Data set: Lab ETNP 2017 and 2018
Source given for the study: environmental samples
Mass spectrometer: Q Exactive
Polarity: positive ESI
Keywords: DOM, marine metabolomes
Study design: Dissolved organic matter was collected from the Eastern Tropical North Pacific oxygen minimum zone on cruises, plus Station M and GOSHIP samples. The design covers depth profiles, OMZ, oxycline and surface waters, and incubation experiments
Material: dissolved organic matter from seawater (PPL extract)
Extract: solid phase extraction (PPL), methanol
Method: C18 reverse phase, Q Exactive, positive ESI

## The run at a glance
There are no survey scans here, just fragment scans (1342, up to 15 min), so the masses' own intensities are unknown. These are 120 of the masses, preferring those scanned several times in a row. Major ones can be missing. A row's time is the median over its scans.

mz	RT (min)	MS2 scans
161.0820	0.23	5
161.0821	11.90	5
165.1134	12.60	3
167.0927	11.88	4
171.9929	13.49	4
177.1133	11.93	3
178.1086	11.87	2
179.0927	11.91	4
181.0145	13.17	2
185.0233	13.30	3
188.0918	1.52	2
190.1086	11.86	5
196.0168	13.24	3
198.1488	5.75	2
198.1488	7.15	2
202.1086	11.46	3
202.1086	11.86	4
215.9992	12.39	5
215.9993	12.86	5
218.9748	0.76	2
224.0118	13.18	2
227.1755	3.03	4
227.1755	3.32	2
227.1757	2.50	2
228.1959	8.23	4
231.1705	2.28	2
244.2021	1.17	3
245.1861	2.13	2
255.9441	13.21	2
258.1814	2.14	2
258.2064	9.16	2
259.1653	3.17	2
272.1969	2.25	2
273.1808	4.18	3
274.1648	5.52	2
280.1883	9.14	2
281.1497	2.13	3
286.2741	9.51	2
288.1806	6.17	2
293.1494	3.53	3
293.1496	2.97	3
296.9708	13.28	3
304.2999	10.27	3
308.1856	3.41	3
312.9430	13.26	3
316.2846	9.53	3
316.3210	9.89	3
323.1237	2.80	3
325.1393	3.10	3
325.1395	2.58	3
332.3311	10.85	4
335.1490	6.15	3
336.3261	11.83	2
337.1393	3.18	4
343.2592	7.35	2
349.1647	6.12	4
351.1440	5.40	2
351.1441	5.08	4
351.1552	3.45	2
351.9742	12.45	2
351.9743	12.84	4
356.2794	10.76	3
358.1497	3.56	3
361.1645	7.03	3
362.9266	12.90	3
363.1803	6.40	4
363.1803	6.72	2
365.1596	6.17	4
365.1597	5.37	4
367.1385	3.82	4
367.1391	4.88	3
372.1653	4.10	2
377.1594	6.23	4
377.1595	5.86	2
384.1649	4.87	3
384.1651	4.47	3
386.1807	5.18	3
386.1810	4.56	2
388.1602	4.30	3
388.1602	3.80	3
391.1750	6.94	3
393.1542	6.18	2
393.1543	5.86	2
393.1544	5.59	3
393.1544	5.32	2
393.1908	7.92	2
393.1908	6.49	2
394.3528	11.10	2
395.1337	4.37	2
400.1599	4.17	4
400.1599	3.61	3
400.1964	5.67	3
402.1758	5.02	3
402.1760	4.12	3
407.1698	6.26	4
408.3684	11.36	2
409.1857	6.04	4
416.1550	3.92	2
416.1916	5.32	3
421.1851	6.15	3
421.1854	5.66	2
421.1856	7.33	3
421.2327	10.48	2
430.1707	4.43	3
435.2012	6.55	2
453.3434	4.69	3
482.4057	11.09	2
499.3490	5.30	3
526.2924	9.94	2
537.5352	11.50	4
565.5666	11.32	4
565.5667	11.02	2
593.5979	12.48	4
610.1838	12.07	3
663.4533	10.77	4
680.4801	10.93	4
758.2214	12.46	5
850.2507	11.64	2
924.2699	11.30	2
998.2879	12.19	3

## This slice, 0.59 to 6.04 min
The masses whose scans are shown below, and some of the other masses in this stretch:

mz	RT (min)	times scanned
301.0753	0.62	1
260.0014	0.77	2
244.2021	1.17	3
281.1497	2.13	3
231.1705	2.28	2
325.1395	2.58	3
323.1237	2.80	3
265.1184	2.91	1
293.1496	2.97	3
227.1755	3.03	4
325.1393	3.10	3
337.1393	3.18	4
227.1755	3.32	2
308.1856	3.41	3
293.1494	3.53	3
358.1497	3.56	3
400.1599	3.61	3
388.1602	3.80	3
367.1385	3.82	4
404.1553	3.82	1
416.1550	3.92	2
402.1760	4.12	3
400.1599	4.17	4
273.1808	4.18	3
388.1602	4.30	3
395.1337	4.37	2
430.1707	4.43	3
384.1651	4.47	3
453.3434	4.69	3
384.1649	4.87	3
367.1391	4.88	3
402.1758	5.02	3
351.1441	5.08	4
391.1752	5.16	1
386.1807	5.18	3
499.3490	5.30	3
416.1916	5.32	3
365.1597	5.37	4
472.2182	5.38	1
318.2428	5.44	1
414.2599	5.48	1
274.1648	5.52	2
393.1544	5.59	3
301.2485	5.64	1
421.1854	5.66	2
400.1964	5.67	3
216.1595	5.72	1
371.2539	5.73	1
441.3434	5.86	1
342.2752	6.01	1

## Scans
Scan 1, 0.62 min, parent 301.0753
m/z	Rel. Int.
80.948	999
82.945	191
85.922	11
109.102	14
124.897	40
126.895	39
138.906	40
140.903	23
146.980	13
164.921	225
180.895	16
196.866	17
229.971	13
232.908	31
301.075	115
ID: Ion formula probably C18H15NaOP+. This ion alone may not settle the call. Much of the strong signal is not assigned to this ion.

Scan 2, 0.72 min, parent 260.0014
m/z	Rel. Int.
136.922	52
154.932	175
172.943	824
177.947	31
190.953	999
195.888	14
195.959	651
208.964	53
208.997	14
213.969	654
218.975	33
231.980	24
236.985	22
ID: Reads as inorganic or metal-containing ion.

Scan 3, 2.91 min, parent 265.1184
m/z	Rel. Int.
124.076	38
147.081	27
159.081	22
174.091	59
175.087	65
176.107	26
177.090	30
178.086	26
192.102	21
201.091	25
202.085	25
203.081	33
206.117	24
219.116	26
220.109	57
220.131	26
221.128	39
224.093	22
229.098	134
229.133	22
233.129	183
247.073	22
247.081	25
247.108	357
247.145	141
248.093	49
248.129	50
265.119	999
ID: C13H17N2O4+; most likely C13H16N2O4 as [M+H]+. No structure assigned.
Annotated peaks:
- 124.076 = C7H10NO+
- 147.081 = C10H11O+
- 159.081 = C11H11O+
- 174.091 = C11H12NO+ loss of C2H5NO3
- 175.087 = C10H11N2O+ loss of C3H6O3
- 176.107 = C11H14NO+ loss of C2H3NO3
- 177.090 = C11H13O2+ loss of C2H4N2O2
- 178.086 = C10H12NO2+ loss of C3H5NO2
- 192.102 = C11H14NO2+ loss of C2H3NO2
- 203.081 = C11H11N2O2+ loss of C2H6O2
- 221.128 = C12H17N2O2+ loss of CO2
- 229.098 = C13H13N2O2+ loss of 2 H2O
- 247.108 = C13H15N2O3+ loss of H2O
- 248.093 = C13H14NO4+ loss of NH3
- 265.119 = C13H17N2O4+ precursor

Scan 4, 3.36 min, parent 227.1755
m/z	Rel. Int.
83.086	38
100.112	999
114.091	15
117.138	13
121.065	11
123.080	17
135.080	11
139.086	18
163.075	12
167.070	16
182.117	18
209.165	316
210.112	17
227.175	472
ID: Ion formula C12H23N2O2+; adduct and structure open.
Annotated peaks:
- 100.112 = C6H14N+
- 209.165 = C12H21N2O+ loss of H2O
- 227.175 = C12H23N2O2+ precursor

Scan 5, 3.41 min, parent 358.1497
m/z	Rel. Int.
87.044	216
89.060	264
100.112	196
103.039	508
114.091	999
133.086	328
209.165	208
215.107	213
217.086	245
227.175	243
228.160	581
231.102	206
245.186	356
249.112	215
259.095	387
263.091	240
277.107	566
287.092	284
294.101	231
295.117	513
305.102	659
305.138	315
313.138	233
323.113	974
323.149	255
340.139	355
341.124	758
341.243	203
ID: Ion formula C16H24NO8+; adduct and structure open.
Annotated peaks:
- 87.044 = C4H7O2+
- 89.060 = C4H9O2+
- 103.039 = C4H7O3+
- 133.086 = C6H13O3+
- 215.107 = C14H15O2+
- 217.086 = C13H13O3+
- 228.160 = C12H22NO3+
- 231.102 = C14H15O3+
- 249.112 = C14H17O4+
- 263.091 = C14H15O5+
- 277.107 = C15H17O5+
- 287.092 = C16H15O5+
- 295.117 = C15H19O6+ loss of CH5NO2
- 305.102 = C16H17O6+ loss of 2 H2O + NH3
- 323.113 = C16H19O7+ loss of H2O + NH3
- 340.139 = C16H22NO7+ loss of H2O
- 341.124 = C16H21O8+ loss of NH3

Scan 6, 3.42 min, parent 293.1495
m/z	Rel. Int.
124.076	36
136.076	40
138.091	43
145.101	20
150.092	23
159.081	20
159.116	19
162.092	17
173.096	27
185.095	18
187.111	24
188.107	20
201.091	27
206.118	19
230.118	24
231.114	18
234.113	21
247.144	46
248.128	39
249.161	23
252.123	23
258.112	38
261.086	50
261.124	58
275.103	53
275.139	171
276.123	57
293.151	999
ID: Ion formula C15H21N2O4+; adduct and structure open. May be an in-source fragment.
Annotated peaks:
- 124.076 = C7H10NO+
- 136.076 = C8H10NO+
- 138.091 = C8H12NO+
- 145.101 = C11H13+
- 150.092 = C9H12NO+
- 159.081 = C11H11O+
- 159.116 = C12H15+
- 162.092 = C10H12NO+
- 173.096 = C12H13O+
- 185.095 = C13H13O+
- 187.111 = C13H15O+
- 188.107 = C12H14NO+
- 201.091 = C13H13O2+ loss of C2H8N2O2
- 206.118 = C12H16NO2+ loss of C3H5NO2
- 230.118 = C14H16NO2+ loss of CH5NO2
- 234.113 = C13H16NO3+ loss of C2H5NO
- 247.144 = C14H19N2O2+ loss of CH2O2
- 248.128 = C14H18NO3+ loss of CH3NO
- 252.123 = C13H18NO4+ loss of C2H3N
- 258.112 = C15H16NO3+ loss of H2O + NH3
- 261.124 = C14H17N2O3+ loss of CH4O
- 275.139 = C15H19N2O3+ loss of H2O
- 276.123 = C15H18NO4+ loss of NH3
- 293.151 = C15H21N2O4+ precursor

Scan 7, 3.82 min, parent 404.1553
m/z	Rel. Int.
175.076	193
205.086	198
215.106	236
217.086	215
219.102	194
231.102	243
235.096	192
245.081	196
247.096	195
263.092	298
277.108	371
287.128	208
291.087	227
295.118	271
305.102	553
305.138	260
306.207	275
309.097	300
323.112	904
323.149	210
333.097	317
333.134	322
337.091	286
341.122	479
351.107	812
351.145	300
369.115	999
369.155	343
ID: C17H26NO10+; most likely C17H22O10 as [M+NH4]+. No structure assigned.
Annotated peaks:
- 175.076 = C11H11O2+
- 205.086 = C12H13O3+
- 215.106 = C14H15O2+
- 217.086 = C13H13O3+
- 219.102 = C13H15O3+
- 231.102 = C14H15O3+
- 235.096 = C13H15O4+
- 245.081 = C14H13O4+
- 247.096 = C14H15O4+
- 263.092 = C14H15O5+
- 277.108 = C15H17O5+
- 291.087 = C15H15O6+
- 295.118 = C15H19O6+
- 305.102 = C16H17O6+
- 309.097 = C15H17O7+
- 323.112 = C16H19O7+
- 333.097 = C17H17O7+
- 337.091 = C16H17O8+
- 351.107 = C17H19O8+ loss of 2 H2O + NH3

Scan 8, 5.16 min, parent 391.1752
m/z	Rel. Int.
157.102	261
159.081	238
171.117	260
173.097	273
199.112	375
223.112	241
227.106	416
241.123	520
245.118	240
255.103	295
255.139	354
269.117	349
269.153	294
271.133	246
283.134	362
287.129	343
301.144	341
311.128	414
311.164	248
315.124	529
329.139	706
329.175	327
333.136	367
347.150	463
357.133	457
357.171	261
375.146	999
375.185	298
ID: Ion formula probably C21H27O7+.
Annotated peaks:
- 157.102 = C12H13+
- 159.081 = C11H11O+
- 171.117 = C13H15+
- 173.097 = C12H13O+
- 199.112 = C14H15O+
- 223.112 = C16H15O+
- 227.106 = C15H15O2+
- 241.123 = C16H17O2+
- 269.117 = C17H17O3+
- 269.153 = C18H21O2+
- 271.133 = C17H19O3+
- 283.134 = C18H19O3+
- 287.129 = C17H19O4+
- 301.144 = C18H21O4+ loss of C3H6O3
- 311.128 = C19H19O4+
- 311.164 = C20H23O3+ loss of CH4O4
- 329.139 = C19H21O5+ loss of C2H6O2
- 329.175 = C20H25O4+ loss of CH2O3
- 347.150 = C19H23O6+ loss of C2H4O
- 357.133 = C20H21O6+

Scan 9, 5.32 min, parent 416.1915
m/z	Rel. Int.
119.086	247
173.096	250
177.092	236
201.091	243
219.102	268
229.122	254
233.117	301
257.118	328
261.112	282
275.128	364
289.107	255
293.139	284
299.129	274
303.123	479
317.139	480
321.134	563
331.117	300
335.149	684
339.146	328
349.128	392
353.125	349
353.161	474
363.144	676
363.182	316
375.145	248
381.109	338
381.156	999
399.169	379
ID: C19H30NO9+; most likely C19H26O9 as [M+NH4]+. No structure assigned.
Annotated peaks:
- 119.086 = C9H11+
- 173.096 = C12H13O+
- 177.092 = C11H13O2+
- 201.091 = C13H13O2+
- 219.102 = C13H15O3+
- 233.117 = C14H17O3+
- 257.118 = C16H17O3+
- 275.128 = C16H19O4+
- 289.107 = C16H17O5+
- 293.139 = C16H21O5+
- 303.123 = C17H19O5+
- 317.139 = C18H21O5+
- 321.134 = C17H21O6+
- 331.117 = C18H19O6+
- 335.149 = C18H23O6+
- 349.128 = C18H21O7+
- 363.144 = C19H23O7+ loss of 2 H2O + NH3

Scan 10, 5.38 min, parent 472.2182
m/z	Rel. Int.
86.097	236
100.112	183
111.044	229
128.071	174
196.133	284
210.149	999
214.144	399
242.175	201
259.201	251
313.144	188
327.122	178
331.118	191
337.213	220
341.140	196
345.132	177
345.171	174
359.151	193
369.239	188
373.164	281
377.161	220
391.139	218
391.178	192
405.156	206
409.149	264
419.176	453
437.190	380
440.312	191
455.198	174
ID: Ion formula C22H34NO10+; adduct and structure open.
Annotated peaks:
- 111.044 = C6H7O2+
- 196.133 = C11H18NO2+
- 210.149 = C12H20NO2+
- 214.144 = C11H20NO3+
- 242.175 = C13H24NO3+
- 313.144 = C19H21O4+
- 327.122 = C19H19O5+
- 341.140 = C20H21O5+
- 345.132 = C19H21O6+
- 373.164 = C21H25O6+
- 391.139 = C20H23O8+
- 405.156 = C21H25O8+
- 409.149 = C20H25O9+

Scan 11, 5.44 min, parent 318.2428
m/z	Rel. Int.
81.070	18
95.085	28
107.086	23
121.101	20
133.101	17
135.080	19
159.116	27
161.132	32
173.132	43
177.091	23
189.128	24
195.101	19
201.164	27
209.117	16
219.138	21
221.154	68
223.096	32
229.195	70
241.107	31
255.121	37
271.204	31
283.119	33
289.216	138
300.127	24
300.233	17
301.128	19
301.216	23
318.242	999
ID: C20H32NO2+; most likely C20H31NO2 as [M+H]+. No structure assigned.
Annotated peaks:
- 81.070 = C6H9+
- 95.085 = C7H11+
- 107.086 = C8H11+
- 121.101 = C9H13+
- 133.101 = C10H13+
- 135.080 = C9H11O+
- 159.116 = C12H15+
- 161.132 = C12H17+
- 173.132 = C13H17+
- 177.091 = C11H13O2+
- 189.128 = C13H17O+
- 201.164 = C15H21+
- 219.138 = C14H19O2+ loss of C6H13N
- 221.154 = C14H21O2+ loss of C6H11N
- 229.195 = C17H25+ loss of C3H7NO2
- 289.216 = C19H29O2+ loss of CH3N
- 300.233 = C20H30NO+ loss of H2O
- 301.216 = C20H29O2+ loss of NH3
- 318.242 = C20H32NO2+ precursor

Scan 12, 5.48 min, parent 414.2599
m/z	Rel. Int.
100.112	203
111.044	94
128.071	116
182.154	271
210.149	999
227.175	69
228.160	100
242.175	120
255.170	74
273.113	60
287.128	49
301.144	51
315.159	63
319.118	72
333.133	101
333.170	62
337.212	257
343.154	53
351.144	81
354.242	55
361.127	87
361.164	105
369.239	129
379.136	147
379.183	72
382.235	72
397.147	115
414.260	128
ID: C20H36N3O6+; most likely C20H35N3O6 as [M+H]+. No structure assigned.
Annotated peaks:
- 100.112 = C6H14N+
- 111.044 = C6H7O2+
- 128.071 = C6H10NO2+
- 182.154 = C11H20NO+
- 210.149 = C12H20NO2+
- 227.175 = C12H23N2O2+
- 228.160 = C12H22NO3+
- 242.175 = C13H24NO3+
- 255.170 = C13H23N2O3+
- 337.212 = C18H29N2O4+ loss of C2H7NO2
- 369.239 = C19H33N2O5+ loss of CH3NO
- 382.235 = C19H32N3O5+ loss of CH4O
- 414.260 = C20H36N3O6+ precursor

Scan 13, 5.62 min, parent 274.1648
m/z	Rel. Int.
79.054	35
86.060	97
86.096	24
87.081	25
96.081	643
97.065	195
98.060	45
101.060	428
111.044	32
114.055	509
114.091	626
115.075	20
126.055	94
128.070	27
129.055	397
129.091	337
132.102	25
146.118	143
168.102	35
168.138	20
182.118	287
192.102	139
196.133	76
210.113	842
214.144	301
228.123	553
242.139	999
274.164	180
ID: Ion formula C13H24NO5+; adduct and structure open.
Annotated peaks:
- 86.060 = C4H8NO+
- 96.081 = C6H10N+
- 97.065 = C6H9O+
- 98.060 = C5H8NO+
- 101.060 = C5H9O2+
- 114.055 = C5H8NO2+
- 114.091 = C6H12NO+
- 126.055 = C6H8NO2+
- 129.055 = C6H9O3+
- 129.091 = C7H13O2+
- 146.118 = C7H16NO2+
- 182.118 = C10H16NO2+ loss of C3H8O3
- 192.102 = C11H14NO2+
- 196.133 = C11H18NO2+ loss of C2H6O3
- 210.113 = C11H16NO3+
- 214.144 = C11H20NO3+ loss of C2H4O2
- 228.123 = C11H18NO4+ loss of C2H6O
- 242.139 = C12H20NO4+ loss of CH4O
- 274.164 = C13H24NO5+ precursor

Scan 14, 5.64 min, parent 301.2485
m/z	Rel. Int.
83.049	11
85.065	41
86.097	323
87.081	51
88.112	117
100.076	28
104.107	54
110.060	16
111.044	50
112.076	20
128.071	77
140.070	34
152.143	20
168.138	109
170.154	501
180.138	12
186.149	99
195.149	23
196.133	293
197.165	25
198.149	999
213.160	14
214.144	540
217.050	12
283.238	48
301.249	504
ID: C16H33N2O3+; most likely C16H32N2O3 as [M+H]+. No structure assigned.
Candidates for C16H32N2O3 [M+H]+, with the chance of each:
- CCCCCNC(=O)CCCCC(=O)NCCCCCO (in silico): 0.18
- something else: 0.82
Annotated peaks:
- 85.065 = C5H9O+
- 86.097 = C5H12N+
- 87.081 = C5H11O+
- 88.112 = C5H14N+
- 104.107 = C5H14NO+
- 111.044 = C6H7O2+
- 128.071 = C6H10NO2+
- 168.138 = C10H18NO+
- 170.154 = C10H20NO+
- 186.149 = C10H20NO2+
- 198.149 = C11H20NO2+
- 214.144 = C11H20NO3+ loss of C5H13N
- 283.238 = C16H31N2O2+ loss of H2O
- 301.249 = C16H33N2O3+ precursor

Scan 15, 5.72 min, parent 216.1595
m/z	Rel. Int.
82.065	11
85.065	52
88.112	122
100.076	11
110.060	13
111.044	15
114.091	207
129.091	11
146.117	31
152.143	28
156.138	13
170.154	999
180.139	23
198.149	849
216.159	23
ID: C11H22NO3+; most likely C11H21NO3 as [M+H]+. No structure assigned.
Candidates for C11H21NO3 [M+H]+, with the chance of each:
- 6-oxo-6-(pentylamino)hexanoic acid, CCCCCNC(=O)CCCCC(=O)O: 0.39
- 6-(3-methylbutylamino)-6-oxohexanoic acid, CC(C)CCNC(=O)CCCCC(=O)O: 0.19
- 6-(2-methylbutylamino)-6-oxohexanoic acid, CCC(C)CNC(=O)CCCCC(=O)O: 0.09
- something else: 0.33
Annotated peaks:
- 85.065 = C5H9O+
- 88.112 = C5H14N+
- 114.091 = C6H12NO+
- 170.154 = C10H20NO+ loss of CH2O2
- 198.149 = C11H20NO2+ loss of H2O
- 216.159 = C11H22NO3+ precursor

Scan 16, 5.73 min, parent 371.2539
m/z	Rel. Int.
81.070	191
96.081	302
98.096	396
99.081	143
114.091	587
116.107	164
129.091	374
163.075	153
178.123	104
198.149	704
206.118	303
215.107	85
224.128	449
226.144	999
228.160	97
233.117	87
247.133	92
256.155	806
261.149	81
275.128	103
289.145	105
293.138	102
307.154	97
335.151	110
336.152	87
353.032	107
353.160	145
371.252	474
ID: C19H35N2O5+; most likely C19H34N2O5 as [M+H]+. No structure assigned.
Annotated peaks:
- 81.070 = C6H9+
- 96.081 = C6H10N+
- 98.096 = C6H12N+
- 99.081 = C6H11O+
- 114.091 = C6H12NO+
- 116.107 = C6H14NO+
- 129.091 = C7H13O2+
- 163.075 = C10H11O2+
- 178.123 = C11H16NO+
- 198.149 = C11H20NO2+
- 224.128 = C12H18NO3+
- 226.144 = C12H20NO3+
- 228.160 = C12H22NO3+
- 256.155 = C13H22NO4+
- 261.149 = C16H21O3+
- 371.252 = C19H35N2O5+ precursor

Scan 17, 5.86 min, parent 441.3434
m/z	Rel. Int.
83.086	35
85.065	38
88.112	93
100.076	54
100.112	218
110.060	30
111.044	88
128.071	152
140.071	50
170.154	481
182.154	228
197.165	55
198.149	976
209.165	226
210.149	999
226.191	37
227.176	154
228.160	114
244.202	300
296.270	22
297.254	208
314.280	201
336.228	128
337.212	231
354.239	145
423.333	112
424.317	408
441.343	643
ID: C23H45N4O4+; most likely C23H44N4O4 as [M+H]+. No structure assigned.
Annotated peaks:
- 88.112 = C5H14N+
- 100.076 = C5H10NO+
- 100.112 = C6H14N+
- 111.044 = C6H7O2+
- 128.071 = C6H10NO2+
- 140.071 = C7H10NO2+
- 170.154 = C10H20NO+
- 182.154 = C11H20NO+
- 197.165 = C11H21N2O+
- 198.149 = C11H20NO2+
- 209.165 = C12H21N2O+
- 210.149 = C12H20NO2+
- 227.176 = C12H23N2O2+
- 228.160 = C12H22NO3+
- 244.202 = C12H26N3O2+
- 297.254 = C17H33N2O2+
- 314.280 = C17H36N3O2+
- 354.239 = C18H32N3O4+ loss of C5H13N
- 423.333 = C23H43N4O3+ loss of H2O
- 424.317 = C23H42N3O4+ loss of NH3
- 441.343 = C23H45N4O4+ precursor

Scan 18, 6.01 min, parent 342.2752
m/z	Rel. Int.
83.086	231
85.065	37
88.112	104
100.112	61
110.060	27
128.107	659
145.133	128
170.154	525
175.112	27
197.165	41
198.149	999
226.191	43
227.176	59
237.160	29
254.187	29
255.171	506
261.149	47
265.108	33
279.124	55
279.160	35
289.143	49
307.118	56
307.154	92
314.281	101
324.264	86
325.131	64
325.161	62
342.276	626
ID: C18H36N3O3+; most likely C18H35N3O3 as [M+H]+. No structure assigned. Likely class: Carboxylic acids and derivatives.
Annotated peaks:
- 83.086 = C6H11+
- 88.112 = C5H14N+
- 100.112 = C6H14N+
- 128.107 = C7H14NO+
- 145.133 = C7H17N2O+
- 170.154 = C10H20NO+
- 197.165 = C11H21N2O+
- 198.149 = C11H20NO2+
- 226.191 = C12H24N3O+
- 227.176 = C12H23N2O2+
- 255.171 = C13H23N2O3+ loss of C5H13N
- 314.281 = C17H36N3O2+ loss of CO
- 324.264 = C18H34N3O2+ loss of H2O
- 342.276 = C18H36N3O3+ precursor

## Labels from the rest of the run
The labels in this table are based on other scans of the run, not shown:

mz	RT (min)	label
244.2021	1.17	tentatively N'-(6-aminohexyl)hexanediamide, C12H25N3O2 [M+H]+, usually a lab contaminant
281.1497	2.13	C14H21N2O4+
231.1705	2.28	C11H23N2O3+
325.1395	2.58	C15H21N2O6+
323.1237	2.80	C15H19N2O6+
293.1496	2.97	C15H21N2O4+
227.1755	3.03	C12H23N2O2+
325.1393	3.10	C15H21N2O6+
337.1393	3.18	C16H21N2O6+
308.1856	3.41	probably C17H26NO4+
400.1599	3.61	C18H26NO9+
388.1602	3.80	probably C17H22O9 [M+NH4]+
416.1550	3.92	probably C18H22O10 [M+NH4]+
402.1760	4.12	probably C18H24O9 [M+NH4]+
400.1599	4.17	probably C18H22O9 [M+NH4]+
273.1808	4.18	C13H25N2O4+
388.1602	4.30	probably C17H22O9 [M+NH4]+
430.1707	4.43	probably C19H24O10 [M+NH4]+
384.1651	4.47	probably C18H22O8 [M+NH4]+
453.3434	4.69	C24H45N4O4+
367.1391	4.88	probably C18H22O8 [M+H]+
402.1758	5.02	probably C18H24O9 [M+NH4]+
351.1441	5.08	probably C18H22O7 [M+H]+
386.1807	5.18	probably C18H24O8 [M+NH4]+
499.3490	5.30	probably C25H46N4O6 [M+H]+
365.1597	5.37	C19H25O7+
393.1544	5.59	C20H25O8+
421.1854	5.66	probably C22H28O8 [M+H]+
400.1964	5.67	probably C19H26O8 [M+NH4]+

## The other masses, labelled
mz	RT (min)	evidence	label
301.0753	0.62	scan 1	tentatively C18H15NaOP+ (the spectrum may be mixed)
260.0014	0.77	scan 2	probably an inorganic or metal-containing ion
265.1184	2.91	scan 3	probably C13H16N2O4 [M+H]+
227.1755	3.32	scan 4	C12H23N2O2+
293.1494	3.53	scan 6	C15H21N2O4+
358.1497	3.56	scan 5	C16H24NO8+
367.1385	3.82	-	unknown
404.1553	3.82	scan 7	probably C17H22O10 [M+NH4]+
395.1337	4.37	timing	probably [M+H-H2O]+ of the molecule that gives 430.1707 (C19H24O10)
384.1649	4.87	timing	probably [M+NH4]+ of the molecule that gives 367.1391 (C18H22O8)
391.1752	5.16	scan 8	tentatively C21H27O7+
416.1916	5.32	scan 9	probably C19H26O9 [M+NH4]+
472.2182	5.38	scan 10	C22H34NO10+
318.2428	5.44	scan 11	probably C20H31NO2 [M+H]+
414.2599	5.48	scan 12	probably C20H35N3O6 [M+H]+
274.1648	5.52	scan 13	C13H24NO5+
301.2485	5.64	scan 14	probably C16H32N2O3 [M+H]+
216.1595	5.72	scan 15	probably C11H21NO3 [M+H]+
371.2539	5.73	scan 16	probably C19H34N2O5 [M+H]+
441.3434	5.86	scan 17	probably C23H44N4O4 [M+H]+
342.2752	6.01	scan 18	probably C18H35N3O3 [M+H]+

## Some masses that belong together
- At 4.43 min, 2 masses probably come from one molecule, C19H24O10: 430.1707 [M+NH4]+ and 395.1337 [M+H-H2O]+.
- At 4.88 min, 2 masses probably come from one molecule, C18H22O8: 367.1391 [M+H]+ and 384.1649 [M+NH4]+.